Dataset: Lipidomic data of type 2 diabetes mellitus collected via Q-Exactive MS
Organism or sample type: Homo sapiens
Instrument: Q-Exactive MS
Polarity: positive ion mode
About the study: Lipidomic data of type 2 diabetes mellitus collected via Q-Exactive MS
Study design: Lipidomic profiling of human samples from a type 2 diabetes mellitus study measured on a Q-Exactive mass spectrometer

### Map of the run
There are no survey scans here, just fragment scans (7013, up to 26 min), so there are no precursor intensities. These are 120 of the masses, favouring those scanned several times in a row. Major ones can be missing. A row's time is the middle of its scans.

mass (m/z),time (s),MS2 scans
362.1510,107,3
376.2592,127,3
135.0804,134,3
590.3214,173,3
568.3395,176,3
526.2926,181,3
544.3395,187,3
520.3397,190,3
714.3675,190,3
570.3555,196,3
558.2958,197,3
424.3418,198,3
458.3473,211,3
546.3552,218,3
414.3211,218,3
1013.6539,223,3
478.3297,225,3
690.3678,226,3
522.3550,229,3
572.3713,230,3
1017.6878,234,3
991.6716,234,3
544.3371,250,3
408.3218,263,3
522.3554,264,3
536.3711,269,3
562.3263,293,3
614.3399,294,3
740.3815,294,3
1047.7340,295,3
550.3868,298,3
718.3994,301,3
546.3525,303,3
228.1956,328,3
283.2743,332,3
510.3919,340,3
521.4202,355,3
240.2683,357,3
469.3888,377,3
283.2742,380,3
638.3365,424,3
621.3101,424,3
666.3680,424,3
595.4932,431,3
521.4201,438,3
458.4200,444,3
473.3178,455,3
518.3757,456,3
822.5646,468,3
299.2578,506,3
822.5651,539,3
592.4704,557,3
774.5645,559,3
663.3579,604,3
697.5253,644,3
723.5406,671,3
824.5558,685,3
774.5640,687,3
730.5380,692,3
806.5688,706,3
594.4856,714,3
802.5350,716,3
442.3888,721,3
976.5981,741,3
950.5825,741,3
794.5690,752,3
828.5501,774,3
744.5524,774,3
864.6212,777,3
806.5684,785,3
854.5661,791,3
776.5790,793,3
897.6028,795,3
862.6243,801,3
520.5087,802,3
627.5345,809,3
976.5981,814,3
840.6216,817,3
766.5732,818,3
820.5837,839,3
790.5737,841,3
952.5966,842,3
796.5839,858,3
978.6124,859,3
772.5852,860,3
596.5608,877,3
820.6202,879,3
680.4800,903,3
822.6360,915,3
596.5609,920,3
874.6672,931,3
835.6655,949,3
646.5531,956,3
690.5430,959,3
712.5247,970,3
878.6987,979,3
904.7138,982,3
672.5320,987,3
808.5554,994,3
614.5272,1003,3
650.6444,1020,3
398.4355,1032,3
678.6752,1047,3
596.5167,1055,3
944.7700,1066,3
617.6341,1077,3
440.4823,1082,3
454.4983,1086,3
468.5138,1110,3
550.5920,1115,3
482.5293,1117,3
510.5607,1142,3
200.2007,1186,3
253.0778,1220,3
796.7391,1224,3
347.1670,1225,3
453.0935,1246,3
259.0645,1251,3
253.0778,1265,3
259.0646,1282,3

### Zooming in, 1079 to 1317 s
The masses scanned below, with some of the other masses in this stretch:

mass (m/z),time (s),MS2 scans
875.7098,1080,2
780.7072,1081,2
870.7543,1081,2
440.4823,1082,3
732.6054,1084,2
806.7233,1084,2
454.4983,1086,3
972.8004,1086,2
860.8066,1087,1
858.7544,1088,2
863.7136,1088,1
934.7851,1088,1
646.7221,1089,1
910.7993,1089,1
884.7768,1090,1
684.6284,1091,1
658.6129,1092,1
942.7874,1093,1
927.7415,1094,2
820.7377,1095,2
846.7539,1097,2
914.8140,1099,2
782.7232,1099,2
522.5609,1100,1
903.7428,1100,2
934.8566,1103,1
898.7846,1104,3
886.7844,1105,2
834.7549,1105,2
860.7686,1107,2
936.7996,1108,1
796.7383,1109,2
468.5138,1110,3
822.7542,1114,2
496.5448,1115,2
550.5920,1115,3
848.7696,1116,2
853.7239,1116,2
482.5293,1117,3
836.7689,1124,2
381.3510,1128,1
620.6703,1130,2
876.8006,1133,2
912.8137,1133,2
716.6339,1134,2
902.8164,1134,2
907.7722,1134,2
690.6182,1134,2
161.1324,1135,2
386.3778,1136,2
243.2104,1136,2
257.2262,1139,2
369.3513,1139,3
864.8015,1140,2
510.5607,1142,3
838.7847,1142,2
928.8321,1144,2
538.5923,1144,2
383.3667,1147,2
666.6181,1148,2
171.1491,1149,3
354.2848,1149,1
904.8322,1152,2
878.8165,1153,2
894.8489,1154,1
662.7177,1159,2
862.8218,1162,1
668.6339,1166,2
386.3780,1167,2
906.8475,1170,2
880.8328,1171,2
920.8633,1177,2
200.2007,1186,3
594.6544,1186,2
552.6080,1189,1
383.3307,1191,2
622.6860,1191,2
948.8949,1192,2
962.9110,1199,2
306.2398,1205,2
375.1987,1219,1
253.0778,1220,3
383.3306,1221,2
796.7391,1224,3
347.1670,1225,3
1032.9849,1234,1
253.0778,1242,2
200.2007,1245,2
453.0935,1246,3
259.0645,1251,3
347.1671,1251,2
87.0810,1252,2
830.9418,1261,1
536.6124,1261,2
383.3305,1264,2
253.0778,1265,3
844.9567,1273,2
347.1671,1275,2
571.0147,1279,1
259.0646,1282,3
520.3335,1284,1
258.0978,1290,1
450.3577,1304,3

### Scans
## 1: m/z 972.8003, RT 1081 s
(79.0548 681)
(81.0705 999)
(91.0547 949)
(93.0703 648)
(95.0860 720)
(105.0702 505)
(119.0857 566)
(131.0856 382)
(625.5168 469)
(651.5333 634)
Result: Tentative composition C63H106NO6+.
Fragment ions: 79.0548: C6H7+; 81.0705: C6H9+; 91.0547: C7H7+; 93.0703: C7H9+; 95.0860: C7H11+; 105.0702: C8H9+; 119.0857: C9H11+; 131.0856: C10H11+

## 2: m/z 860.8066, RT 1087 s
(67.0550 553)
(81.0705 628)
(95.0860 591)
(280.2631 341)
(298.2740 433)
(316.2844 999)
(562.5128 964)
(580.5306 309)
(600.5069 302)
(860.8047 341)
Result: Tentative composition C55H106NO5+. The call may need more than this one scan. Confidence 0.61.
Fragment ions: 67.0550: C5H7+; 81.0705: C6H9+; 95.0860: C7H11+; 298.2740: C18H36NO2+; 580.5306: C36H70NO4+; 860.8047: C55H106NO5+ (precursor)

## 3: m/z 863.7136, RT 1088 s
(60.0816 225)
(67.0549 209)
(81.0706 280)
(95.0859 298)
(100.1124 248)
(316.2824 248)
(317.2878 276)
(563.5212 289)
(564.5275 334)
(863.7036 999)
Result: Fragments with one fitting formula: 100.1124 C6H14N+, 95.0859 C7H11+, 81.0706 C6H9+, 67.0549 C5H7+. No formula scored well. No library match.

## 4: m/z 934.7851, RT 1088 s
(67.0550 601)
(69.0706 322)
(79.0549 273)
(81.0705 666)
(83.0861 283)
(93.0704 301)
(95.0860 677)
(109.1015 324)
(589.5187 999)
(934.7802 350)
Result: Composition C60H104NO6+; not identified further. Confidence 0.98. Likely class: Glycerolipids.
Fragment ions: 67.0550: C5H7+; 69.0706: C5H9+; 79.0549: C6H7+; 81.0705: C6H9+; 83.0861: C6H11+; 93.0704: C7H9+; 95.0860: C7H11+; 109.1015: C8H13+; 934.7802: C60H104NO6+ (precursor)

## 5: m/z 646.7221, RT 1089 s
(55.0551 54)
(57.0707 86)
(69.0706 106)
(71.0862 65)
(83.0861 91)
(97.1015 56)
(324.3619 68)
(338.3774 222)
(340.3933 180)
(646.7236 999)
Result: Fragments with one fitting formula: 97.1015 C7H13+, 83.0861 C6H11+, 71.0862 C5H11+, 69.0706 C5H9+. No formula scored well. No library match.

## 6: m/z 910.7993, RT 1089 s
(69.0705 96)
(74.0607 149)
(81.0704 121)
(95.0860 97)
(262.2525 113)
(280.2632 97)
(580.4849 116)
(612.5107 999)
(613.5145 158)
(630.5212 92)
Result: Fragments with one fitting formula: 95.0860 C7H11+, 81.0704 C6H9+, 74.0607 C3H8NO+, 69.0705 C5H9+. No formula scored well. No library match.

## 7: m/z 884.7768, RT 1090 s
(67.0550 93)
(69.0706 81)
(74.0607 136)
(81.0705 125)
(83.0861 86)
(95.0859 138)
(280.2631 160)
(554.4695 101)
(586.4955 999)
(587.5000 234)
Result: Fragments with one fitting formula: 95.0859 C7H11+, 83.0861 C6H11+, 81.0705 C6H9+, 74.0607 C3H8NO+, 69.0706 C5H9+. No formula scored well. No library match.

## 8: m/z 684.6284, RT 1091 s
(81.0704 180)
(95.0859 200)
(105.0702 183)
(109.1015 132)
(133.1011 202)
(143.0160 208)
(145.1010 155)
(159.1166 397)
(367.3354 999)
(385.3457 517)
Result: C45H82NO3+; most likely C45H78O3 as [M+NH4]+. No structure assigned.

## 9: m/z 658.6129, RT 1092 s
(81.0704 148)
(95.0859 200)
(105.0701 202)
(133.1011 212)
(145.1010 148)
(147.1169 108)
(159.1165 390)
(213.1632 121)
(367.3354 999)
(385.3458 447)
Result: Composition C43H80NO3+; not identified further.

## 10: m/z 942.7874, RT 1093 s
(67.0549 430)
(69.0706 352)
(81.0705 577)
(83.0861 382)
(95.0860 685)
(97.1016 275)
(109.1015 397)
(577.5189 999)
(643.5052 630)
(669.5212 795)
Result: Fragments with one fitting formula: 109.1015 C8H13+, 97.1016 C7H13+, 95.0860 C7H11+, 83.0861 C6H11+, 81.0705 C6H9+, 69.0706 C5H9+, 67.0549 C5H7+. No formula scored well. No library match.

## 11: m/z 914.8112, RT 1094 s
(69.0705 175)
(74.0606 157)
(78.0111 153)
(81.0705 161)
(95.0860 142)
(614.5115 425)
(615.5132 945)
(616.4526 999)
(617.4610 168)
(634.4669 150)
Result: Fragments with one fitting formula: 95.0860 C7H11+, 81.0705 C6H9+, 74.0606 C3H8NO+, 69.0705 C5H9+. No formula scored well. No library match.

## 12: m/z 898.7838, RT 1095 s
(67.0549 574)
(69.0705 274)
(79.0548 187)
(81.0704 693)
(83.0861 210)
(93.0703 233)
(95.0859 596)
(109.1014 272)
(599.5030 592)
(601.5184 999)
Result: Level 3: TG 54:5 | C57H100O6 | [M+NH4]+.
Fragment ions: 67.0549: C5H7+; 69.0705: C5H9+; 79.0548: C6H7+; 81.0704: C6H9+; 83.0861: C6H11+; 93.0703: C7H9+; 95.0859: C7H11+; 109.1014: C8H13+

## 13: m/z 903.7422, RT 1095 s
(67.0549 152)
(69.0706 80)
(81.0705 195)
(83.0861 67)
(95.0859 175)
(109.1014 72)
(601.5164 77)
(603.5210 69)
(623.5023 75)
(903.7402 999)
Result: Elutes with scan 12, and together they fit one molecule, C57H100O6, as [M+NH4]+ there and [M+Na]+ here. The ion is then C57H100NaO6+.
Fragment ions: 67.0549: C5H7+; 69.0706: C5H9+; 81.0705: C6H9+; 83.0861: C6H11+; 95.0859: C7H11+; 109.1014: C8H13+; 601.5164: C37H70NaO4+; 623.5023: C39H68NaO4+; 903.7402: C57H100NaO6+ (precursor)

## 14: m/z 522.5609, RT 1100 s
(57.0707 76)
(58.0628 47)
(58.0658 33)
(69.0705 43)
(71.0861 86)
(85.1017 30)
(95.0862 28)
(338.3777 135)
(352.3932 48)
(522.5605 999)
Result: Fragments with one fitting formula: 95.0862 C7H11+, 85.1017 C6H13+, 71.0861 C5H11+, 69.0705 C5H9+, 58.0658 C3H8N+. No formula scored well. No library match.

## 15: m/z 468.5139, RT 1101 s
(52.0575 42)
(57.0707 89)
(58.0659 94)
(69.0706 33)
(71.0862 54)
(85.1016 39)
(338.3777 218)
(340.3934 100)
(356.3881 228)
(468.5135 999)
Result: C31H66NO+; most likely C31H66NO as [M]+. No structure assigned.

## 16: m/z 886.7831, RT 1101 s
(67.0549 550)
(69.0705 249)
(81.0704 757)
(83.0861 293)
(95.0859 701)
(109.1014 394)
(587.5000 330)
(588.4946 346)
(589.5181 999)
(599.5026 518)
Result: Composition C56H104NO6+; not identified further. Confidence 1.00.
Fragment ions: 67.0549: C5H7+; 69.0705: C5H9+; 81.0704: C6H9+; 83.0861: C6H11+; 95.0859: C7H11+; 109.1014: C8H13+

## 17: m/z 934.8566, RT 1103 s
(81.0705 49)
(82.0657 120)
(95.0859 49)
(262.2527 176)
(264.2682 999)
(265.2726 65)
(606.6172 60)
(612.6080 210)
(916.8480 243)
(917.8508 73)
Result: Losses from the precursor: H2O to 916.8480. Fragments with one fitting formula: 82.0657 C5H8N+. No formula scored well. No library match.

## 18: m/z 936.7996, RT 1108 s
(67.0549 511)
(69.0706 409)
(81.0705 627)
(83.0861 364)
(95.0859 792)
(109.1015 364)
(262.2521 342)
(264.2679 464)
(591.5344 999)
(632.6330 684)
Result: Tentative composition C58H107NNaO6+. Another ion of the same compound would help confirm this. Confidence 0.88.
Fragment ions: 67.0549: C5H7+; 69.0706: C5H9+; 81.0705: C6H9+; 83.0861: C6H11+; 95.0859: C7H11+; 109.1015: C8H13+; 262.2521: C16H33NNa+; 264.2679: C16H35NNa+; 591.5344: C36H72NaO4+; 632.6330: C40H83NNaO2+

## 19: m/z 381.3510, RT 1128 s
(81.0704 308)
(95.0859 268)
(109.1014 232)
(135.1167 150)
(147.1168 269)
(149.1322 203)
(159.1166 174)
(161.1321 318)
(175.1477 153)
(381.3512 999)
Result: C28H45+; most likely C28H46O as [M+H-H2O]+. No structure assigned. Confidence 0.71. Likely class: Steroids and steroid derivatives.
Fragment ions: 81.0704: C6H9+; 95.0859: C7H11+; 109.1014: C8H13+; 135.1167: C10H15+; 147.1168: C11H15+; 149.1322: C11H17+; 159.1166: C12H15+; 161.1321: C12H17+; 175.1477: C13H19+; 381.3512: C28H45+ (precursor)
Structure candidates for C28H46O [M+H-H2O]+, most likely first: 24-Methylenecholesterol, C=C(CCC(C)C1CCC2C3CC=C4CC(O)CCC4(C)C3CCC12C)C(C)C, p=12%; other, p=88%

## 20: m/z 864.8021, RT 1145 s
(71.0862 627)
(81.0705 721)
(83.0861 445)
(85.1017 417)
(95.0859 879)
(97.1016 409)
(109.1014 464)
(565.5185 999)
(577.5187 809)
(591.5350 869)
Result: [M+NH4]+ of TG 51:1, C54H102O6 (rule-based lipid annotation).
Fragment ions: 71.0862: C5H11+; 81.0705: C6H9+; 83.0861: C6H11+; 85.1017: C6H13+; 95.0859: C7H11+; 97.1016: C7H13+; 109.1014: C8H13+; 591.5350: C38H71O4+

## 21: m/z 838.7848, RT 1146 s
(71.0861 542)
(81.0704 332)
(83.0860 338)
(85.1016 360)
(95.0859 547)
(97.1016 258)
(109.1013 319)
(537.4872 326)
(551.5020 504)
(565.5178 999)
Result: triacylglycerol; TG 49:0; C52H100O6; [M+NH4]+.
Fragment ions: 71.0861: C5H11+; 81.0704: C6H9+; 83.0860: C6H11+; 85.1016: C6H13+; 95.0859: C7H11+; 97.1016: C7H13+; 109.1013: C8H13+

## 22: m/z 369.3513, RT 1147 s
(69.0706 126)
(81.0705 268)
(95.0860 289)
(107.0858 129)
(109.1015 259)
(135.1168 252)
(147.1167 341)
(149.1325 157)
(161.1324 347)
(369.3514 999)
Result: Composition C27H45+; not identified further. Possibly formed in the source. Confidence 1.00.
Fragment ions: 69.0706: C5H9+; 81.0705: C6H9+; 95.0860: C7H11+; 107.0858: C8H11+; 109.1015: C8H13+; 135.1168: C10H15+; 147.1167: C11H15+; 149.1325: C11H17+; 161.1324: C12H17+; 369.3514: C27H45+ (precursor)

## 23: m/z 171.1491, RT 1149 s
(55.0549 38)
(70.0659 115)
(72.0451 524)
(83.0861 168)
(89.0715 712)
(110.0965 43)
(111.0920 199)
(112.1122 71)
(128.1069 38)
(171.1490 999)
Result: C9H19N2O+; most likely C9H18N2O as [M+H]+. No structure assigned. Confidence 0.92.
Fragment ions: 55.0549: C4H7+; 70.0659: C4H8N+; 72.0451: C3H6NO+ (C6H13N lost); 83.0861: C6H11+ (C3H8N2O lost); 89.0715: C3H9N2O+ (C6H10 lost); 110.0965: C7H12N+ (C2H7NO lost); 111.0920: C6H11N2+ (C3H8O lost); 112.1122: C7H14N+ (C2H5NO lost); 128.1069: C7H14NO+ (C2H5N lost); 171.1490: C9H19N2O+ (precursor)
Structure candidates for C9H18N2O [M+H]+, most likely first: 3-Cyclohexyl-1,1-dimethylurea, CN(C)C(=O)NC1CCCCC1, p=28%; other, p=72%

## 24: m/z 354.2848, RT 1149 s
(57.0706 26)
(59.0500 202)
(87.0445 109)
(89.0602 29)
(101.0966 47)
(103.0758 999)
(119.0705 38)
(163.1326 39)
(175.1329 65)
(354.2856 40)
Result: C17H40NO6+; most likely C17H36O6 as [M+NH4]+. No structure assigned. Confidence 0.95.
Fragment ions: 59.0500: C3H7O+; 87.0445: C4H7O2+; 101.0966: C6H13O+; 103.0758: C5H11O2+; 175.1329: C9H19O3+; 354.2856: C17H40NO6+ (precursor)
Structure candidates for C17H36O6 [M+NH4]+, most likely first: CCCCOCCOCCOCOCCOCCOCCCC, p=42%; other, p=58%

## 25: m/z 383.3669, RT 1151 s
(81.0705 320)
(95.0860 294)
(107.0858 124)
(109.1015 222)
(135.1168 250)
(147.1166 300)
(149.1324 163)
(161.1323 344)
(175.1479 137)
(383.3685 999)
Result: Composition C28H47+; not identified further. Confidence 1.00.
Fragment ions: 81.0705: C6H9+; 95.0860: C7H11+; 107.0858: C8H11+; 109.1015: C8H13+; 135.1168: C10H15+; 147.1166: C11H15+; 149.1324: C11H17+; 161.1323: C12H17+; 175.1479: C13H19+; 383.3685: C28H47+ (precursor)
Structure candidates, most likely first: Campesterol, CC(C)C(C)CCC(C)C1CCC2C3CC=C4CC(O)CCC4(C)C3CCC12C as [M+H-H2O]+, p=26%; 6alpha-hydroxycampestanol, CC(C)C(C)CCC(C)C1CCC2C3CC(O)C4CC(O)CCC4(C)C3CCC12C as [M+H-2H2O]+, p=4%; other, p=70%

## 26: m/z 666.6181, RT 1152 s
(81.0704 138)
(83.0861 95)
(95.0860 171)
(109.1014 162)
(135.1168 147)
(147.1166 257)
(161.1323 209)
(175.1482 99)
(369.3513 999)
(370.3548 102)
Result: Lipid: CE 18:2 (C45H76O2, [M+NH4]+).
Fragment ions: 81.0704: C6H9+; 83.0861: C6H11+; 95.0860: C7H11+; 109.1014: C8H13+; 135.1168: C10H15+; 147.1166: C11H15+; 161.1323: C12H17+; 175.1482: C13H19+

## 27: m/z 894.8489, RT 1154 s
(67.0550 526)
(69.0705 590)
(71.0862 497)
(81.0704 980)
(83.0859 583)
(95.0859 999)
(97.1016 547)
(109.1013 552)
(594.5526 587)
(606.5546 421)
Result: Composition C56H112NO6+; not identified further. Confidence 0.96.
Fragment ions: 67.0550: C5H7+; 69.0705: C5H9+; 71.0862: C5H11+; 81.0704: C6H9+; 83.0859: C6H11+; 95.0859: C7H11+; 97.1016: C7H13+; 109.1013: C8H13+

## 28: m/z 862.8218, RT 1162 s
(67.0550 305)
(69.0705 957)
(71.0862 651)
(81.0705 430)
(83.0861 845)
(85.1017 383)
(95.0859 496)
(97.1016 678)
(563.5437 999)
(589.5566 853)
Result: Composition C55H108NO5+; not identified further. Confidence 0.90.
Fragment ions: 67.0550: C5H7+; 69.0705: C5H9+; 71.0862: C5H11+; 81.0705: C6H9+; 83.0861: C6H11+; 85.1017: C6H13+; 95.0859: C7H11+; 97.1016: C7H13+; 589.5566: C39H73O3+

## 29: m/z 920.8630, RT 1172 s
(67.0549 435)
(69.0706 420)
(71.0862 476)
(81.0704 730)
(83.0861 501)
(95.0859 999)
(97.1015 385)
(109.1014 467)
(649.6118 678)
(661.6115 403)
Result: Lipid: TG 55:1 (C58H110O6, [M+NH4]+).
Fragment ions: 67.0549: C5H7+; 69.0706: C5H9+; 71.0862: C5H11+; 81.0704: C6H9+; 83.0861: C6H11+; 95.0859: C7H11+; 97.1015: C7H13+; 109.1014: C8H13+

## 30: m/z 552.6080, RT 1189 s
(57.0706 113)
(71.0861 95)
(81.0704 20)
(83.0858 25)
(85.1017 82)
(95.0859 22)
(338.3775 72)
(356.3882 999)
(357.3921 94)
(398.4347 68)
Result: Composition C37H78NO+; not identified further.

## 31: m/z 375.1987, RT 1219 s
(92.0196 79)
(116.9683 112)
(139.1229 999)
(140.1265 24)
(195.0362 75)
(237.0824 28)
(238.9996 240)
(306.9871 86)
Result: Fragments with one fitting formula: 139.1229 C8H15N2+. Formula candidates: C14H27N6O6+ 0.13. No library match.

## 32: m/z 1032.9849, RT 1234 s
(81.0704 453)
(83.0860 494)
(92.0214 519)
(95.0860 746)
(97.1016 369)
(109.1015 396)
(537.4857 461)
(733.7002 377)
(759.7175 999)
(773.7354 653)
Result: Fragments with one fitting formula: 109.1015 C8H13+, 97.1016 C7H13+, 95.0860 C7H11+, 83.0860 C6H11+, 81.0704 C6H9+. No formula scored well. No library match.

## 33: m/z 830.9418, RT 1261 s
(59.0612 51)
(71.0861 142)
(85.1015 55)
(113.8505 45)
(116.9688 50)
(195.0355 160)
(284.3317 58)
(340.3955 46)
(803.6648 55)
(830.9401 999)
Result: Fragments with one fitting formula: 85.1015 C6H13+, 71.0861 C5H11+. No formula scored well. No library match.

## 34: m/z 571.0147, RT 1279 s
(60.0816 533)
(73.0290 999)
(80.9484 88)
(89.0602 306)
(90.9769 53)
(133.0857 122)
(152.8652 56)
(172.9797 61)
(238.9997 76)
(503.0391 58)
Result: Fragments with one fitting formula: 89.0602 C4H9O2+, 73.0290 C3H5O2+. No formula scored well. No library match.

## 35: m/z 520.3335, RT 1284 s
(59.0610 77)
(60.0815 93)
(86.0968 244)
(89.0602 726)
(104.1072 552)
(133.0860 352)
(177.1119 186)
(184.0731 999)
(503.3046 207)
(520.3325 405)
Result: Fragments with one fitting formula: 133.0860 C6H13O3+, 104.1072 C5H14NO+, 89.0602 C4H9O2+, 86.0968 C5H12N+, 60.0815 C3H10N+, 59.0610 C2H7N2+. No formula scored well. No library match.

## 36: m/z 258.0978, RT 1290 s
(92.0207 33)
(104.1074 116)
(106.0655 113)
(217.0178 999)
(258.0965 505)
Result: Fragments with one fitting formula: 106.0655 C7H8N+, 104.1074 C5H14NO+. No formula scored well. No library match.

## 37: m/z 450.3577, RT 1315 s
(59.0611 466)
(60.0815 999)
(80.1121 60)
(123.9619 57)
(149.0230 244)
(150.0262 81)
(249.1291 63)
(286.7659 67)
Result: Fragments with one fitting formula: 60.0815 C3H10N+, 59.0611 C2H7N2+. No formula scored well. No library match.

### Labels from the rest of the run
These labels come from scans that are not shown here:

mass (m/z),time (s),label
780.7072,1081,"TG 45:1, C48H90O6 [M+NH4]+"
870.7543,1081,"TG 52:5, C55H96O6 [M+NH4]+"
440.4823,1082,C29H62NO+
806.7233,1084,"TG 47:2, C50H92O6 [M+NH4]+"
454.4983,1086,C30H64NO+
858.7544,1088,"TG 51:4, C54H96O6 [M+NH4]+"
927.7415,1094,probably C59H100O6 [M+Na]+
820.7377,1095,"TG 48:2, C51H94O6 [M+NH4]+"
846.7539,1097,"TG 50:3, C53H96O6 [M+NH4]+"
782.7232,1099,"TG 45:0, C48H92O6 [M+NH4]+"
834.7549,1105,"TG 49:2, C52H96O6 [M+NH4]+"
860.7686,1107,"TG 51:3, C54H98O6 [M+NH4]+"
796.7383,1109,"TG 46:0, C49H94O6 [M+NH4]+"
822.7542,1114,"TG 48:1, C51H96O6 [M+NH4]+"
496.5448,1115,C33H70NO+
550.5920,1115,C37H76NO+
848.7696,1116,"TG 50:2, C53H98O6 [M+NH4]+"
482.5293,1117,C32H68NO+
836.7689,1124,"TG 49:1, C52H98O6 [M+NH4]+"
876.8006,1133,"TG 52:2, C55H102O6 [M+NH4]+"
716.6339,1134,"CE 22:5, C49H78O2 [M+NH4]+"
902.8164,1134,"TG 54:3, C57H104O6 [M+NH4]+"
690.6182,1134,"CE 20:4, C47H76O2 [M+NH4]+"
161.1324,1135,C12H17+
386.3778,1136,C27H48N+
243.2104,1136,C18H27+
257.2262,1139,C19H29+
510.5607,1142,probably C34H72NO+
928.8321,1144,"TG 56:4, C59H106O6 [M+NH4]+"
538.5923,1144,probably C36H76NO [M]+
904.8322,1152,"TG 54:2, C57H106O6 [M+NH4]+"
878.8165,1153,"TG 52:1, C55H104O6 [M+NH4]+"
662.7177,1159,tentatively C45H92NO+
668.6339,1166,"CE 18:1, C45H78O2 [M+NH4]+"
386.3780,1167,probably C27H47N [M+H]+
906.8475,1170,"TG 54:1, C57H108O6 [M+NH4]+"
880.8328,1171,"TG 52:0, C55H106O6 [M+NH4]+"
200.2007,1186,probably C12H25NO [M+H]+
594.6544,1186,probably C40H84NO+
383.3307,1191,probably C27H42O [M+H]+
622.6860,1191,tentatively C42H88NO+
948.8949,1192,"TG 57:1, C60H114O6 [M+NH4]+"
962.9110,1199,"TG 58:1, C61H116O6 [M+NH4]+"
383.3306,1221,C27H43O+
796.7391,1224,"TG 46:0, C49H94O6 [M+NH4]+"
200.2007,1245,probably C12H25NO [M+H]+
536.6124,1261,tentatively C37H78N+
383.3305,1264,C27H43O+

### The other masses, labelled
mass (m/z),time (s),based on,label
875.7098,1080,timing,probably [M+Na]+ of the molecule that gives 870.7543 (TG 52:5)
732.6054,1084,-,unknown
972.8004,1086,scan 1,tentatively C63H106NO6+
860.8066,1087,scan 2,tentatively C55H106NO5+
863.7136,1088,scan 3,unknown
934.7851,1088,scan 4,C60H104NO6+
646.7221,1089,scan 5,unknown
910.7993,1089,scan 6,unknown
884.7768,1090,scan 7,unknown
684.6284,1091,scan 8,probably C45H78O3 [M+NH4]+
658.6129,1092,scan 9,probably C43H80NO3+
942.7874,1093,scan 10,unknown
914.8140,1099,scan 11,unknown
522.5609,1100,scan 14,unknown
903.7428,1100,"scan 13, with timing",probably [M+Na]+ of the molecule that gives 898.7846 (TG 54:5)
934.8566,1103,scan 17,unknown
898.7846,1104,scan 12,"TG 54:5, C57H100O6 [M+NH4]+"
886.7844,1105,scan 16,C56H104NO6+
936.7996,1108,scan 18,tentatively C58H107NNaO6+
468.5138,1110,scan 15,probably C31H66NO [M]+
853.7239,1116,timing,probably [M+Na]+ of the molecule that gives 848.7696 (TG 50:2)
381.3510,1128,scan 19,probably C28H46O [M+H-H2O]+
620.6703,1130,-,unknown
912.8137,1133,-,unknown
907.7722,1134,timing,probably [M+Na]+ of the molecule that gives 902.8164 (TG 54:3)
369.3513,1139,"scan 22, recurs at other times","C27H45+ (perhaps background, or a peak's tail)"
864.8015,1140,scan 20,"TG 51:1, C54H102O6 [M+NH4]+"
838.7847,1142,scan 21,"TG 49:0, C52H100O6 [M+NH4]+"
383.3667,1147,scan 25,C28H47+
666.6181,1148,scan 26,"CE 18:2, C45H76O2 [M+NH4]+"
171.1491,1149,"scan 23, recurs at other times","probably C9H18N2O [M+H]+ (perhaps background, or a peak's tail)"
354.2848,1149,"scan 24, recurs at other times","probably C17H36O6 [M+NH4]+ (perhaps background, or a peak's tail)"
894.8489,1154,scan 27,C56H112NO6+
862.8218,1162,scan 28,C55H108NO5+
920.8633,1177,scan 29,"TG 55:1, C58H110O6 [M+NH4]+"
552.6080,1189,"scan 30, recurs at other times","probably C37H78NO+ (perhaps background, or a peak's tail)"
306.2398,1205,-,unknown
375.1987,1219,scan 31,unknown
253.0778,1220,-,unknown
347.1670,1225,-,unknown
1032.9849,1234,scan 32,unknown
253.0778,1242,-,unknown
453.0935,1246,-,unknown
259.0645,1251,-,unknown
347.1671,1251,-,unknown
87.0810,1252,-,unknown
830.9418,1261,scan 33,unknown
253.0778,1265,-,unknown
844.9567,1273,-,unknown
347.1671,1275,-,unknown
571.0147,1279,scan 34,unknown
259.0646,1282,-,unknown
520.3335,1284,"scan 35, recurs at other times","unknown (perhaps background, or a peak's tail)"
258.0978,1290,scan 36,unknown
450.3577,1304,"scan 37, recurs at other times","unknown (perhaps background, or a peak's tail)"

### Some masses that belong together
- At 1081 s, 2 masses probably come from one molecule, TG 52:5 (C55H96O6): 870.7543 [M+NH4]+ and 875.7098 [M+Na]+.
- At 1104 s, 2 masses probably come from one molecule, TG 54:5 (C57H100O6): 898.7846 [M+NH4]+ and 903.7428 [M+Na]+.
- At 1116 s, 2 masses probably come from one molecule, TG 50:2 (C53H98O6): 848.7696 [M+NH4]+ and 853.7239 [M+Na]+.
- At 1134 s, 2 masses probably come from one molecule, TG 54:3 (C57H104O6): 902.8164 [M+NH4]+ and 907.7722 [M+Na]+.